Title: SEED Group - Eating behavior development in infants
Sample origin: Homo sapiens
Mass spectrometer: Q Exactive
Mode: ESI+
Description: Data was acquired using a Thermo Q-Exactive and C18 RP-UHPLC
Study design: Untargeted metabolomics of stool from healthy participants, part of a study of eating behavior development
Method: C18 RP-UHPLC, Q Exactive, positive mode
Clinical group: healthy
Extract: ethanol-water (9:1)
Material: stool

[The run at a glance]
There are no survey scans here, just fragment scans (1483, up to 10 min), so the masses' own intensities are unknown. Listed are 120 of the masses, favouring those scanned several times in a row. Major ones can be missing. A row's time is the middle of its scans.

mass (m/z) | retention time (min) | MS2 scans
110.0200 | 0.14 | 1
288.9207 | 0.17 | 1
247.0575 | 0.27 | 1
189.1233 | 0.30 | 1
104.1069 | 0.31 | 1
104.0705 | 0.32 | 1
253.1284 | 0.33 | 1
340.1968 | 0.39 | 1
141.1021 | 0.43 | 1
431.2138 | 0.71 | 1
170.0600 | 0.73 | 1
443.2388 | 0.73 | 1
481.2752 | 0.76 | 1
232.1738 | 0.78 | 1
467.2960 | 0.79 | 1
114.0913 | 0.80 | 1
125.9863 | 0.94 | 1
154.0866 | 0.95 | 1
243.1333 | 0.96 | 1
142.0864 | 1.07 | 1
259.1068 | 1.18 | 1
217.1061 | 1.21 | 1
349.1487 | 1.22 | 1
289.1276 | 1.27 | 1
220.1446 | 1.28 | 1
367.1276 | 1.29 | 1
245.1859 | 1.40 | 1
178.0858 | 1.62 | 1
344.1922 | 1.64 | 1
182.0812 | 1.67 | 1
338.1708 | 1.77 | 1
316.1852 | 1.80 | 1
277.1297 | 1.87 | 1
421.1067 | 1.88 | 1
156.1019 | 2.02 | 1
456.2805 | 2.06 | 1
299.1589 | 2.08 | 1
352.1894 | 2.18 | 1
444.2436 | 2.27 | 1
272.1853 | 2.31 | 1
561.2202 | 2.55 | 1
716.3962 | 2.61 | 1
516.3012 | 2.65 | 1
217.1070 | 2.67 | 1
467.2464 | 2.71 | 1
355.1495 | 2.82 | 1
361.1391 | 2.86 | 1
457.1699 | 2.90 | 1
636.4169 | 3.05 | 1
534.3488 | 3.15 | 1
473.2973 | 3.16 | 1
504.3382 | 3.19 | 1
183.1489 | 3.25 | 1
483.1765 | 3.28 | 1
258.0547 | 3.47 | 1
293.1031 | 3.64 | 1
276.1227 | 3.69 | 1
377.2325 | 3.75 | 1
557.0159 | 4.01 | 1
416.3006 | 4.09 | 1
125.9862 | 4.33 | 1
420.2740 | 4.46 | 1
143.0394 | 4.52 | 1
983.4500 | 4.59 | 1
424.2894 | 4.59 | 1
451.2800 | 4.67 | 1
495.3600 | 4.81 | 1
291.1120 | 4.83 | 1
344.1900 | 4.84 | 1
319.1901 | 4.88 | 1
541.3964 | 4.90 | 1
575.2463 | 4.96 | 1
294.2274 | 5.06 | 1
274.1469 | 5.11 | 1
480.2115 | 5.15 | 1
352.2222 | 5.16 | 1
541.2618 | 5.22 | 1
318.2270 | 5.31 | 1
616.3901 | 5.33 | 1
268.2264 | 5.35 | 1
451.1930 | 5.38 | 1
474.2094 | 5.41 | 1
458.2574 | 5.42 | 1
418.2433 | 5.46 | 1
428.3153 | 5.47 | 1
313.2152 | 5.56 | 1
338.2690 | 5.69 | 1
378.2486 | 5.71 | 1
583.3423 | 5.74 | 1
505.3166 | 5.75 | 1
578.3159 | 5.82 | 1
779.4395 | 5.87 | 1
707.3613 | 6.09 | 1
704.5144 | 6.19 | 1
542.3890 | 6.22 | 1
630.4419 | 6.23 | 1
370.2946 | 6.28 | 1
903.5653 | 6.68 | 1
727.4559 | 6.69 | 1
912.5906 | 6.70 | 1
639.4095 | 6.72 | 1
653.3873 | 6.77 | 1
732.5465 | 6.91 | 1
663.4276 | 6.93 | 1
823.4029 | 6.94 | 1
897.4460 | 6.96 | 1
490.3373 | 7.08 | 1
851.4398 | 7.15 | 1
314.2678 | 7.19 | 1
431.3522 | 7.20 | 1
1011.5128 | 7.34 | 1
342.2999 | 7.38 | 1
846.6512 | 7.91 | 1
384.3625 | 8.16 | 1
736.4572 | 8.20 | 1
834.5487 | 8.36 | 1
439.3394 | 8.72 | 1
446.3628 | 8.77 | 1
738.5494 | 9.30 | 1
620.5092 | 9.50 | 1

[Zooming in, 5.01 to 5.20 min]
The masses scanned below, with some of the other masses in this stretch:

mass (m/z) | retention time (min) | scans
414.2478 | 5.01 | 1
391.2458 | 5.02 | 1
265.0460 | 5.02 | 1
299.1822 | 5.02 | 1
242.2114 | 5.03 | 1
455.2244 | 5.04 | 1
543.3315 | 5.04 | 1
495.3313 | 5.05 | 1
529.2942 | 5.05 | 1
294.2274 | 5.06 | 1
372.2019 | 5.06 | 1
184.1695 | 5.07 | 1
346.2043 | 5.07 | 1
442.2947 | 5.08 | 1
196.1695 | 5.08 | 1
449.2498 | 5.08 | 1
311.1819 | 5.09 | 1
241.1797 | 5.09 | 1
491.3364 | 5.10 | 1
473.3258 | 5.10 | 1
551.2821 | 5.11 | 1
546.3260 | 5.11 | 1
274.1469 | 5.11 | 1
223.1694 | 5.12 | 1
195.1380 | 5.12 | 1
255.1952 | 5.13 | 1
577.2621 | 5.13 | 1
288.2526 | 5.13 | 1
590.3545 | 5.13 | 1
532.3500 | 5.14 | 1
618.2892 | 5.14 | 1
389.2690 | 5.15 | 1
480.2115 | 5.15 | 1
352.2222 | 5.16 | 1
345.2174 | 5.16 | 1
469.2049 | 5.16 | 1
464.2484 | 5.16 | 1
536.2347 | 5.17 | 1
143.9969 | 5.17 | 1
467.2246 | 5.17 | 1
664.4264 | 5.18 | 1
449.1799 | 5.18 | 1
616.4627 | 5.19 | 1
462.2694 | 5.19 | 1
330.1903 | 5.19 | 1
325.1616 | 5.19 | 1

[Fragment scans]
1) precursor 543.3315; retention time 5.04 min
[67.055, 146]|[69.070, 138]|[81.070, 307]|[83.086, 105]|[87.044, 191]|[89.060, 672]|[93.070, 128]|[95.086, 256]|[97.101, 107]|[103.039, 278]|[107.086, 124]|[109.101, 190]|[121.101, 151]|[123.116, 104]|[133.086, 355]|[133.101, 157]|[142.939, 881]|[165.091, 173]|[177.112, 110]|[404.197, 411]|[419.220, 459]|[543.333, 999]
Ion formula probably C32H47O7+.
Peak formulas, by exact mass:
  543.333 = C32H47O7+ (precursor)
  165.091 = C10H13O2+
  123.116 = C9H15+
  121.101 = C9H13+
  109.101 = C8H13+
  107.086 = C8H11+
  103.039 = C4H7O3+
  97.101 = C7H13+
  95.086 = C7H11+
  93.070 = C7H9+
  87.044 = C4H7O2+
  83.086 = C6H11+
  81.070 = C6H9+
  69.070 = C5H9+
  67.055 = C5H7+

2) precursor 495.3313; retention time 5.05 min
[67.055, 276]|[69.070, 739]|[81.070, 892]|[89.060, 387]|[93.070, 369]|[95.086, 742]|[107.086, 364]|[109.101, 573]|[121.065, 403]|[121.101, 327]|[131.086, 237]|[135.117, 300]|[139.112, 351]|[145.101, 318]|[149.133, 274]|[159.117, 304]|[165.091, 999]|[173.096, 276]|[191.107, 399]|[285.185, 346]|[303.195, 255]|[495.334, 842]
Composition C28H47O7+; not identified further.
Peak formulas, by exact mass:
  495.334 = C28H47O7+ (precursor)
  303.195 = C19H27O3+
  191.107 = C12H15O2+
  173.096 = C12H13O+
  165.091 = C10H13O2+
  159.117 = C12H15+
  149.133 = C11H17+
  145.101 = C11H13+
  139.112 = C9H15O+
  135.117 = C10H15+
  131.086 = C10H11+
  121.101 = C9H13+
  121.065 = C8H9O+
  109.101 = C8H13+
  107.086 = C8H11+
  95.086 = C7H11+
  93.070 = C7H9+
  81.070 = C6H9+
  69.070 = C5H9+
  67.055 = C5H7+

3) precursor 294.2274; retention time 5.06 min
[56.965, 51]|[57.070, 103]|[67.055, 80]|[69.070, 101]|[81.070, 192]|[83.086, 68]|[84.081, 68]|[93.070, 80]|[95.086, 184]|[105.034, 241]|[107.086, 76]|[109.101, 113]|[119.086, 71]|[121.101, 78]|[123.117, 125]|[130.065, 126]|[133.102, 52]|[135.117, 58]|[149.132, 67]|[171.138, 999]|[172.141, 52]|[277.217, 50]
Ion formula probably C14H32NO5+. This ion alone may not settle the call.

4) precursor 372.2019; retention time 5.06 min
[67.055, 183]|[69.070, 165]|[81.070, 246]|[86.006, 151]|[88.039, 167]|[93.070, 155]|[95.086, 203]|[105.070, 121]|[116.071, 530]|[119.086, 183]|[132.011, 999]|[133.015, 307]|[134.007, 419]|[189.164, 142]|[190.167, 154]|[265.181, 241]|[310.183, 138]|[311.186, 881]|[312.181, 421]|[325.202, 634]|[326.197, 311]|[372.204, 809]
Ion formula probably C18H30NO7+. This ion alone may not settle the call.
Peak formulas, by exact mass:
  372.204 = C18H30NO7+ (precursor)
  326.197 = C17H28NO5+ (CH2O2 lost)
  312.181 = C16H26NO5+ (C2H4O2 lost)
  311.186 = C17H27O5+ (CH3NO2 lost)
  265.181 = C16H25O3+
  189.164 = C14H21+
  119.086 = C9H11+
  116.071 = C5H10NO2+
  105.070 = C8H9+
  95.086 = C7H11+
  93.070 = C7H9+
  88.039 = C3H6NO2+
  81.070 = C6H9+
  69.070 = C5H9+
  67.055 = C5H7+

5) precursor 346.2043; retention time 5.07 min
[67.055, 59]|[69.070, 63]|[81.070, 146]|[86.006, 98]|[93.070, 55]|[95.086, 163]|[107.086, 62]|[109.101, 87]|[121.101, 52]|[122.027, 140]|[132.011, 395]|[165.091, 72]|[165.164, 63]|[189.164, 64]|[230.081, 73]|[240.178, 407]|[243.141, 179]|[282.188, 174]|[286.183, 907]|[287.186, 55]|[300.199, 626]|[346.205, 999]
Likely formula C17H31NO4S ([M+H]+, ion C17H32NO4S+).
Peak formulas, by exact mass:
  346.205 = C17H32NO4S+ (precursor)
  300.199 = C16H30NO2S+ (CH2O2 lost)
  286.183 = C15H28NO2S+ (C2H4O2 lost)
  282.188 = C16H28NOS+ (CH2O2 + H2O lost)
  243.141 = C13H23O2S+
  240.178 = C14H26NS+
  189.164 = C14H21+
  165.164 = C12H21+
  165.091 = C10H13O2+
  132.011 = C4H6NO2S+
  122.027 = C3H8NO2S+
  121.101 = C9H13+
  109.101 = C8H13+
  107.086 = C8H11+
  95.086 = C7H11+
  93.070 = C7H9+
  86.006 = C3H4NS+
  81.070 = C6H9+
  69.070 = C5H9+
  67.055 = C5H7+

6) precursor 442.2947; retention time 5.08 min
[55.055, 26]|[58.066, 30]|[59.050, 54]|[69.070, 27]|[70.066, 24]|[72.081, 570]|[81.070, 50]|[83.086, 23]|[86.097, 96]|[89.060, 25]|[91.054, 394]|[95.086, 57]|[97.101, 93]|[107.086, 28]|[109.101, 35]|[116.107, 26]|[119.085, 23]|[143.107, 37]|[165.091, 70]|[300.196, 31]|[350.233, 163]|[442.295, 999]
Ion formula probably C27H40NO4+.
Peak formulas, by exact mass:
  442.295 = C27H40NO4+ (precursor)
  350.233 = C20H32NO4+ (C7H8 lost)
  300.196 = C19H26NO2+
  165.091 = C10H13O2+
  143.107 = C8H15O2+
  119.085 = C9H11+
  116.107 = C6H14NO+
  109.101 = C8H13+
  107.086 = C8H11+
  97.101 = C7H13+
  95.086 = C7H11+
  91.054 = C7H7+
  86.097 = C5H12N+
  81.070 = C6H9+
  72.081 = C4H10N+
  70.066 = C4H8N+
  69.070 = C5H9+
  59.050 = C3H7O+
  58.066 = C3H8N+
  55.055 = C4H7+
Chance of each structure for C27H40NO4 [M]+:
  CC(C)(CC(C)(C)c1ccc(OCCOCC[N+](C)(C)Cc2ccccc2)cc1)C(=O)O (in silico) 0.12
  none of these 0.88

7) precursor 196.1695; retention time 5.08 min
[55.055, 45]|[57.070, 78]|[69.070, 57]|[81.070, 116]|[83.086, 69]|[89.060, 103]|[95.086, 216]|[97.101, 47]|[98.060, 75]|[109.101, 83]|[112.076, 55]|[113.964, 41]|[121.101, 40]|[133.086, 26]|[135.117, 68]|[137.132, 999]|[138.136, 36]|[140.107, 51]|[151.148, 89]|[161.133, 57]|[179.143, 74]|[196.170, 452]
Composition C12H22NO+; not identified further.
Peak formulas, by exact mass:
  196.170 = C12H22NO+ (precursor)
  179.143 = C12H19O+ (NH3 lost)
  161.133 = C12H17+ (H2O + NH3 lost)
  151.148 = C11H19+ (CH3NO lost)
  140.107 = C8H14NO+ (C4H8 lost)
  137.132 = C10H17+ (C2H5NO lost)
  135.117 = C10H15+ (C2H7NO lost)
  121.101 = C9H13+ (C3H9NO lost)
  112.076 = C6H10NO+ (C6H12 lost)
  109.101 = C8H13+ (C4H9NO lost)
  98.060 = C5H8NO+ (C7H14 lost)
  97.101 = C7H13+ (C5H9NO lost)
  95.086 = C7H11+
  83.086 = C6H11+
  81.070 = C6H9+
  69.070 = C5H9+
  57.070 = C4H9+
  55.055 = C4H7+

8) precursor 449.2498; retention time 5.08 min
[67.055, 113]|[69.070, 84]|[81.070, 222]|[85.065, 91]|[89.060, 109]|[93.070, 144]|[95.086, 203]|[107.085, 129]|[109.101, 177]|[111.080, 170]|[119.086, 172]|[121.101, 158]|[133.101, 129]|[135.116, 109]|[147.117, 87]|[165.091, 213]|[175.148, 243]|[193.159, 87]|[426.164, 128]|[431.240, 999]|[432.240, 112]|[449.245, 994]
Precursor loses H2O to 431.240. Formula candidates: C20H37N2O9+, score 0.74; C23H38NaO7+, score 0.12. The first would be C20H36N2O9 as [M+H]+. If C20H37N2O9+: fragment formulas: 431.240 C20H35N2O8+, 193.159 C13H21O+, 175.148 C13H19+, 165.091 C10H13O2+, 147.117 C11H15+, 135.116 C10H15+, 121.101 C9H13+, 119.086 C9H11+, 111.080 C7H11O+, 109.101 C8H13+, 107.085 C8H11+, 95.086 C7H11+, 93.070 C7H9+, 89.060 C4H9O2+, 85.065 C5H9O+, 81.070 C6H9+, 69.070 C5H9+, 67.055 C5H7+. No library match. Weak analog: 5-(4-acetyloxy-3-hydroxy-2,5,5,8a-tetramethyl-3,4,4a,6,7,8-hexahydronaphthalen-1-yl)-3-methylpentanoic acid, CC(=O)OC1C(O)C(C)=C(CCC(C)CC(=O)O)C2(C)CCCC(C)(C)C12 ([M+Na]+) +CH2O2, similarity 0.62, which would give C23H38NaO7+.

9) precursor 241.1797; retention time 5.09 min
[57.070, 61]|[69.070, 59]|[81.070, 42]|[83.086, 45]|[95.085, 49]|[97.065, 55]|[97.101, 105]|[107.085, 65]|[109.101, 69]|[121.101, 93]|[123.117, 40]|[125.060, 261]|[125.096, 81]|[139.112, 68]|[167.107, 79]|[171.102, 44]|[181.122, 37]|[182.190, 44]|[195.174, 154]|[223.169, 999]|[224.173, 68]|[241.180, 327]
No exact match. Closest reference: FA 14:1 ([M+H-H2O]+ 209.1900), shifted by +31.9898 (+O2). That gives C14H25O3+. The formula is firmer than the structure.
Peak formulas, by exact mass:
  241.180 = C14H25O3+ (precursor)
  223.169 = C14H23O2+ (H2O lost)
  181.122 = C11H17O2+ (C3H8O lost)
  171.102 = C9H15O3+ (C5H10 lost)
  167.107 = C10H15O2+ (C4H10O lost)
  139.112 = C9H15O+
  125.096 = C8H13O+
  125.060 = C7H9O2+
  123.117 = C9H15+
  121.101 = C9H13+
  109.101 = C8H13+
  107.085 = C8H11+
  97.101 = C7H13+
  97.065 = C6H9O+
  95.085 = C7H11+
  83.086 = C6H11+
  81.070 = C6H9+

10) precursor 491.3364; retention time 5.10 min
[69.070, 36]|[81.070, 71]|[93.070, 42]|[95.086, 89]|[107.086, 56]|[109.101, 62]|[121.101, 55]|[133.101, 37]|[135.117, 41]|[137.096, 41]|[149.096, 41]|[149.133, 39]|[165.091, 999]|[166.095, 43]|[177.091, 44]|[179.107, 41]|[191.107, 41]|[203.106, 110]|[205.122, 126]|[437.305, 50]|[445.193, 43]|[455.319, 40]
Composition C29H47O6+; not identified further. This ion alone may not settle the call.
Peak formulas, by exact mass:
  437.305 = C29H41O3+ (3 H2O lost)
  205.122 = C13H17O2+
  203.106 = C13H15O2+
  191.107 = C12H15O2+
  179.107 = C11H15O2+
  177.091 = C11H13O2+
  165.091 = C10H13O2+
  149.096 = C10H13O+
  137.096 = C9H13O+
  135.117 = C10H15+
  121.101 = C9H13+
  109.101 = C8H13+
  107.086 = C8H11+
  95.086 = C7H11+
  93.070 = C7H9+
  81.070 = C6H9+

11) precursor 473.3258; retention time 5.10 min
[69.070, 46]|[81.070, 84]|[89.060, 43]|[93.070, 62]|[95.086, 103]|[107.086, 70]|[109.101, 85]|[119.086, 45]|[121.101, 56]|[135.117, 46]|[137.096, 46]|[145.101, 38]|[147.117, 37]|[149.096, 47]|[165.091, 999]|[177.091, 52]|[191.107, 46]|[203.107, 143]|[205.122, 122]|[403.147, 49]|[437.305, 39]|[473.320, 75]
Composition C29H45O5+; not identified further. Likely class: Prenol lipids.
Peak formulas, by exact mass:
  205.122 = C13H17O2+
  203.107 = C13H15O2+
  191.107 = C12H15O2+
  177.091 = C11H13O2+
  165.091 = C10H13O2+
  149.096 = C10H13O+
  137.096 = C9H13O+
  135.117 = C10H15+
  121.101 = C9H13+
  119.086 = C9H11+
  109.101 = C8H13+
  107.086 = C8H11+
  95.086 = C7H11+
  93.070 = C7H9+
  81.070 = C6H9+
  69.070 = C5H9+

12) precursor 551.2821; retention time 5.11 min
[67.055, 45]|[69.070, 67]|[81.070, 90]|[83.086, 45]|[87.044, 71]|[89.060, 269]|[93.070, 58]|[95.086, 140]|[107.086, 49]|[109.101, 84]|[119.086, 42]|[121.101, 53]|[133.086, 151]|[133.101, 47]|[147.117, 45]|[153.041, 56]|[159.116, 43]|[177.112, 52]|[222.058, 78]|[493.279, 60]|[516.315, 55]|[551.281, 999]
Likely formula C27H44O10 ([M+Na]+, ion C27H44NaO10+). This ion alone may not settle the call.
Peak formulas, by exact mass:
  551.281 = C27H44NaO10+ (precursor)
  177.112 = C8H17O4+
  159.116 = C12H15+
  147.117 = C11H15+
  121.101 = C9H13+
  119.086 = C9H11+
  109.101 = C8H13+
  107.086 = C8H11+
  95.086 = C7H11+
  93.070 = C7H9+
  89.060 = C4H9O2+
  87.044 = C4H7O2+
  83.086 = C6H11+
  81.070 = C6H9+
  69.070 = C5H9+
  67.055 = C5H7+

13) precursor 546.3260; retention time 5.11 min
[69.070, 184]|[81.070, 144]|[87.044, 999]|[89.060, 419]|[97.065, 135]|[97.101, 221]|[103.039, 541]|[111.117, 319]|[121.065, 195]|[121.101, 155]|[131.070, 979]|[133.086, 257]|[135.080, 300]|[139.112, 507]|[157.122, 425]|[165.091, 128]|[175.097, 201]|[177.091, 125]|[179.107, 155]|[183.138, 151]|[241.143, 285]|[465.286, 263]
Comes out with scan 12, and the two masses fit one molecule, C27H44O10, as [M+Na]+ there and [M+NH4]+ here. So this ion is probably C27H48NO10+.
Peak formulas, by exact mass:
  465.286 = C26H41O7+
  241.143 = C13H21O4+
  183.138 = C11H19O2+
  179.107 = C11H15O2+
  177.091 = C11H13O2+
  175.097 = C8H15O4+
  165.091 = C10H13O2+
  157.122 = C9H17O2+
  139.112 = C9H15O+
  135.080 = C9H11O+
  131.070 = C6H11O3+
  121.101 = C9H13+
  121.065 = C8H9O+
  111.117 = C8H15+
  103.039 = C4H7O3+
  97.101 = C7H13+
  97.065 = C6H9O+
  89.060 = C4H9O2+
  87.044 = C4H7O2+
  81.070 = C6H9+
  69.070 = C5H9+

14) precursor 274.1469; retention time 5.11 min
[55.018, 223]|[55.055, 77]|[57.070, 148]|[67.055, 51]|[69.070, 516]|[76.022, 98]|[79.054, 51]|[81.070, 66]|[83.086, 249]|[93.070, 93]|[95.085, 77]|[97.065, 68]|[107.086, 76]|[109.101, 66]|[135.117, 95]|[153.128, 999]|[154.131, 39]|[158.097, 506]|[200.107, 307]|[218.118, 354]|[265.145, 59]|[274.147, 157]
Likely formula C13H23NO3S ([M+H]+, ion C13H24NO3S+). Likely class: Carboxylic acids and derivatives.
Peak formulas, by exact mass:
  274.147 = C13H24NO3S+ (precursor)
  158.097 = C11H12N+
  153.128 = C10H17O+
  135.117 = C10H15+
  109.101 = C8H13+
  107.086 = C8H11+
  97.065 = C6H9O+
  95.085 = C7H11+
  93.070 = C7H9+
  83.086 = C6H11+
  81.070 = C6H9+
  79.054 = C6H7+
  76.022 = C2H6NS+
  69.070 = C5H9+
  67.055 = C5H7+
  57.070 = C4H9+
  55.055 = C4H7+
  55.018 = C3H3O+

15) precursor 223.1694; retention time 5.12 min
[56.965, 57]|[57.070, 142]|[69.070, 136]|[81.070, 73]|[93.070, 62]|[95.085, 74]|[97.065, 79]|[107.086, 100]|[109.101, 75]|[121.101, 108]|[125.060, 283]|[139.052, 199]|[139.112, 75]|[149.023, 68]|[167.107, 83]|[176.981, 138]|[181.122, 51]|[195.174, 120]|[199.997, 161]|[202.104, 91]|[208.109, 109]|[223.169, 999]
Composition C14H23O2+; not identified further.
Peak formulas, by exact mass:
  223.169 = C14H23O2+ (precursor)
  195.174 = C13H23O+ (CO lost)
  181.122 = C11H17O2+ (C3H6 lost)
  167.107 = C10H15O2+ (C4H8 lost)
  139.112 = C9H15O+ (C5H8O lost)
  125.060 = C7H9O2+ (C7H14 lost)
  121.101 = C9H13+
  109.101 = C8H13+
  107.086 = C8H11+
  97.065 = C6H9O+
  95.085 = C7H11+
  93.070 = C7H9+
  81.070 = C6H9+
  69.070 = C5H9+
  57.070 = C4H9+

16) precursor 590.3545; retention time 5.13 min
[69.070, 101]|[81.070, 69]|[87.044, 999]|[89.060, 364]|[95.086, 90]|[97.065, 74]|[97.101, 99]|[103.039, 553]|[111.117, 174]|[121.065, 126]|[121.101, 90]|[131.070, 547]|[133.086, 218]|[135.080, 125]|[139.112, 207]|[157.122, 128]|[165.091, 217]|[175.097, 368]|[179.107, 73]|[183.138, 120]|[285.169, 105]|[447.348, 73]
Likely formula C29H48O11 ([M+NH4]+, ion C29H52NO11+).
Peak formulas, by exact mass:
  447.348 = C28H47O4+
  285.169 = C15H25O5+
  183.138 = C11H19O2+
  179.107 = C11H15O2+
  175.097 = C8H15O4+
  165.091 = C10H13O2+
  157.122 = C9H17O2+
  139.112 = C9H15O+
  135.080 = C9H11O+
  131.070 = C6H11O3+
  121.101 = C9H13+
  121.065 = C8H9O+
  111.117 = C8H15+
  103.039 = C4H7O3+
  97.101 = C7H13+
  97.065 = C6H9O+
  95.086 = C7H11+
  89.060 = C4H9O2+
  87.044 = C4H7O2+
  81.070 = C6H9+
  69.070 = C5H9+

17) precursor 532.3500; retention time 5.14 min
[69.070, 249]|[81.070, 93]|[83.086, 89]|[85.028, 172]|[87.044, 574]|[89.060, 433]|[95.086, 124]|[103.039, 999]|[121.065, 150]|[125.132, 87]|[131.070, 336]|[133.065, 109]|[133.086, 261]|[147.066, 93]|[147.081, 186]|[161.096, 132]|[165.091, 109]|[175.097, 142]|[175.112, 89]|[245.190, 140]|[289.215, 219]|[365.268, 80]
Likely formula C27H46O9 ([M+NH4]+, ion C27H50NO9+). Likely class: Benzene and substituted derivatives.
Peak formulas, by exact mass:
  365.268 = C22H37O4+
  289.215 = C19H29O2+
  245.190 = C17H25O+
  175.112 = C12H15O+
  175.097 = C8H15O4+
  165.091 = C10H13O2+
  161.096 = C11H13O+
  147.081 = C10H11O+
  147.066 = C6H11O4+
  133.065 = C9H9O+
  131.070 = C6H11O3+
  125.132 = C9H17+
  121.065 = C8H9O+
  103.039 = C4H7O3+
  95.086 = C7H11+
  89.060 = C4H9O2+
  87.044 = C4H7O2+
  85.028 = C4H5O2+
  83.086 = C6H11+
  81.070 = C6H9+
  69.070 = C5H9+

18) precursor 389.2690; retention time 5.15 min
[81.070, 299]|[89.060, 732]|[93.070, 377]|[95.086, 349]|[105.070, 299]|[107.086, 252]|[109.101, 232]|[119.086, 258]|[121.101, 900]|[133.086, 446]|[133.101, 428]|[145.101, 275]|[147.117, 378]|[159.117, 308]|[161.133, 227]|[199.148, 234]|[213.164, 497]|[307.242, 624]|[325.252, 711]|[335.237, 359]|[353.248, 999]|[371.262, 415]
Composition C24H37O4+; not identified further.
Peak formulas, by exact mass:
  353.248 = C24H33O2+ (2 H2O lost)
  335.237 = C24H31O+ (3 H2O lost)
  325.252 = C23H33O+ (CH2O2 + H2O lost)
  307.242 = C23H31+
  213.164 = C16H21+
  199.148 = C15H19+
  161.133 = C12H17+
  159.117 = C12H15+
  147.117 = C11H15+
  145.101 = C11H13+
  121.101 = C9H13+
  119.086 = C9H11+
  109.101 = C8H13+
  107.086 = C8H11+
  105.070 = C8H9+
  95.086 = C7H11+
  93.070 = C7H9+
  81.070 = C6H9+

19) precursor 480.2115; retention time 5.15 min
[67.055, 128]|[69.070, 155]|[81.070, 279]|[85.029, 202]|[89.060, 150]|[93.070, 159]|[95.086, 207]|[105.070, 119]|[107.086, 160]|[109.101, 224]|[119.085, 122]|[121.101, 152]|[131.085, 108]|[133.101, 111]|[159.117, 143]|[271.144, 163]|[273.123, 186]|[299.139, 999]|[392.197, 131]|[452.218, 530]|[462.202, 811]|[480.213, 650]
Ion formula probably C26H30N3O6+.
Peak formulas, by exact mass:
  480.213 = C26H30N3O6+ (precursor)
  462.202 = C26H28N3O5+ (H2O lost)
  452.218 = C25H30N3O5+ (CO lost)
  392.197 = C23H26N3O3+ (C3H4O3 lost)
  299.139 = C17H19N2O3+
  273.123 = C15H17N2O3+
  271.144 = C16H19N2O2+
  159.117 = C12H15+
  131.085 = C10H11+
  121.101 = C9H13+
  119.085 = C9H11+
  109.101 = C8H13+
  107.086 = C8H11+
  105.070 = C8H9+
  95.086 = C7H11+
  93.070 = C7H9+
  85.029 = C4H5O2+
  81.070 = C6H9+
  69.070 = C5H9+
  67.055 = C5H7+
Chance of each structure for C26H29N3O6 [M+H]+:
  C=CC1=C(C)C(=Cc2[nH]c(Cc3[nH]c(C=O)c(C)c3CCC(=O)O)c(CCC(=O)O)c2C)NC1=O 0.05
  C=CC1=C(C)C(=O)NC1=Cc1[nH]c(Cc2[nH]c(C=O)c(C)c2CCC(=O)O)c(CCC(=O)O)c1C 0.05
  none of these 0.90

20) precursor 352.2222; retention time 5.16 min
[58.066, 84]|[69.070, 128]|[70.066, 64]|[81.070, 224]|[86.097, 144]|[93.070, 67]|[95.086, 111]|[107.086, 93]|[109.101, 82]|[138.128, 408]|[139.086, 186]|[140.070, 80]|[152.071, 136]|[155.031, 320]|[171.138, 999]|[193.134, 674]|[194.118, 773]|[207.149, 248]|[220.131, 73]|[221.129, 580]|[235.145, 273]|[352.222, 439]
Small ions: 152.071 C8H10NO2+, 138.128 C9H16N+, 109.101 C8H13+, 107.086 C8H11+, 95.086 C7H11+, 93.070 C7H9+, 86.097 C5H12N+, 81.070 C6H9+, 70.066 C4H8N+, 69.070 C5H9+, 58.066 C3H8N+. Formula candidates: C18H30N3O4+, score 0.30. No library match.

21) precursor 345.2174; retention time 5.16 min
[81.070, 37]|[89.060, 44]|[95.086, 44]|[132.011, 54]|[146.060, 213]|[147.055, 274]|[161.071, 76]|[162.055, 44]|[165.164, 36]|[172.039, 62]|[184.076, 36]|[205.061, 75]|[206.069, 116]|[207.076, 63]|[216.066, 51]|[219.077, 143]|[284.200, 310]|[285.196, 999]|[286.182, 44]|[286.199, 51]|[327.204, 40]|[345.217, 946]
Likely formula C20H28N2O3 ([M+H]+, ion C20H29N2O3+).
Peak formulas, by exact mass:
  345.217 = C20H29N2O3+ (precursor)
  285.196 = C18H25N2O+ (C2H4O2 lost)
  284.200 = C19H26NO+ (CH3NO2 lost)
  219.077 = C11H11N2O3+
  216.066 = C12H10NO3+
  207.076 = C10H11N2O3+
  206.069 = C10H10N2O3+•
  205.061 = C10H9N2O3+
  172.039 = C10H6NO2+
  162.055 = C9H8NO2+
  161.071 = C9H9N2O+
  147.055 = C8H7N2O+
  146.060 = C9H8NO+
  95.086 = C7H11+

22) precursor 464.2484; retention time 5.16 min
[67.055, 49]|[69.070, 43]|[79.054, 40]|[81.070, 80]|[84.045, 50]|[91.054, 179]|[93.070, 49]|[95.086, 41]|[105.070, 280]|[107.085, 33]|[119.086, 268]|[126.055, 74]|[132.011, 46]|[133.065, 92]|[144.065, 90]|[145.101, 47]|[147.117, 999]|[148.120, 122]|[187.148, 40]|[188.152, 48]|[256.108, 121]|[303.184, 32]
Composition C21H38NO10+; not identified further. Likely class: Carboxylic acids and derivatives.
Peak formulas, by exact mass:
  187.148 = C14H19+
  147.117 = C11H15+
  145.101 = C11H13+
  133.065 = C9H9O+
  119.086 = C9H11+
  105.070 = C8H9+
  95.086 = C7H11+
  93.070 = C7H9+
  91.054 = C7H7+
  81.070 = C6H9+
  69.070 = C5H9+
  67.055 = C5H7+

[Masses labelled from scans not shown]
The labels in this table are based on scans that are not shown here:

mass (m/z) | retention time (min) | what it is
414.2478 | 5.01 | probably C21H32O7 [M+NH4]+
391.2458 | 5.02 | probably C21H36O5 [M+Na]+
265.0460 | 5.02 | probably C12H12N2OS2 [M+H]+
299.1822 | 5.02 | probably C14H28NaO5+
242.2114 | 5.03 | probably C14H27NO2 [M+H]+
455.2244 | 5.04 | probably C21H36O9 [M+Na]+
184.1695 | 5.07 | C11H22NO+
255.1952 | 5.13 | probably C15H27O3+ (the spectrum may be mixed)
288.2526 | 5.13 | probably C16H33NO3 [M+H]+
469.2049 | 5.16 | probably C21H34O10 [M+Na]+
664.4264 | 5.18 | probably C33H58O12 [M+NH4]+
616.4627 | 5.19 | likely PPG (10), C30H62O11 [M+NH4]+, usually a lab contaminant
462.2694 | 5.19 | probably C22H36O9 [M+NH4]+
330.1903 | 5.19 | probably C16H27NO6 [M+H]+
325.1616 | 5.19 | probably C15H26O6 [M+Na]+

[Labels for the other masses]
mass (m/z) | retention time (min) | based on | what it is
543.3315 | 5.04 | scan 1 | tentatively C32H47O7+
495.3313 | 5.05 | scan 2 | C28H47O7+
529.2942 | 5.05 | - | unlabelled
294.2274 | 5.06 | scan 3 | tentatively C14H32NO5+
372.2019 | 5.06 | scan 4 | tentatively C18H30NO7+
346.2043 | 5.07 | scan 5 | probably C17H31NO4S [M+H]+
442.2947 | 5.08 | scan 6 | tentatively C27H40NO4+
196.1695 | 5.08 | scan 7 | C12H22NO+
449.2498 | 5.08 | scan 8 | unlabelled
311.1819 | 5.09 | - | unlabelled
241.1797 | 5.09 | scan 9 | C14H25O3+
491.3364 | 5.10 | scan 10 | probably C29H47O6+
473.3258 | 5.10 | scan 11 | C29H45O5+
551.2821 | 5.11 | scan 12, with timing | probably [M+Na]+ of the molecule that gives 546.3260 (C27H44O10)
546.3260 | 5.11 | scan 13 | probably C27H44O10 [M+NH4]+
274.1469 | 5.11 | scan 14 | probably C13H23NO3S [M+H]+
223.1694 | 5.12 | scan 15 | C14H23O2+
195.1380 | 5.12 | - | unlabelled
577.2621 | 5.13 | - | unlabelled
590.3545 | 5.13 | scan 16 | probably C29H48O11 [M+NH4]+
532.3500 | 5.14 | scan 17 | probably C27H46O9 [M+NH4]+
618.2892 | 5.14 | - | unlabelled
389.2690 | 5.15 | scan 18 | C24H37O4+
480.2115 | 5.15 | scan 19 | tentatively C26H30N3O6+
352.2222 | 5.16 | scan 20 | unlabelled
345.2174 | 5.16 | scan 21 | probably C20H28N2O3 [M+H]+
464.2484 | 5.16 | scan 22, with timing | probably [M+NH4]+ of the molecule that gives 469.2049 (C21H34O10)
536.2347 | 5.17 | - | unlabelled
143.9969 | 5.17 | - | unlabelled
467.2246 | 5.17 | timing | probably [M+Na]+ of the molecule that gives 462.2694 (C22H36O9)
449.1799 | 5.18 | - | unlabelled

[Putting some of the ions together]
- At 5.11 min, 2 masses probably come from one molecule, C27H44O10: 546.3260 [M+NH4]+ and 551.2821 [M+Na]+.
- At 5.16 min, 2 masses probably come from one molecule, C21H34O10: 469.2049 [M+Na]+ and 464.2484 [M+NH4]+.
- At 5.19 min, 2 masses probably come from one molecule, C22H36O9: 462.2694 [M+NH4]+ and 467.2246 [M+Na]+.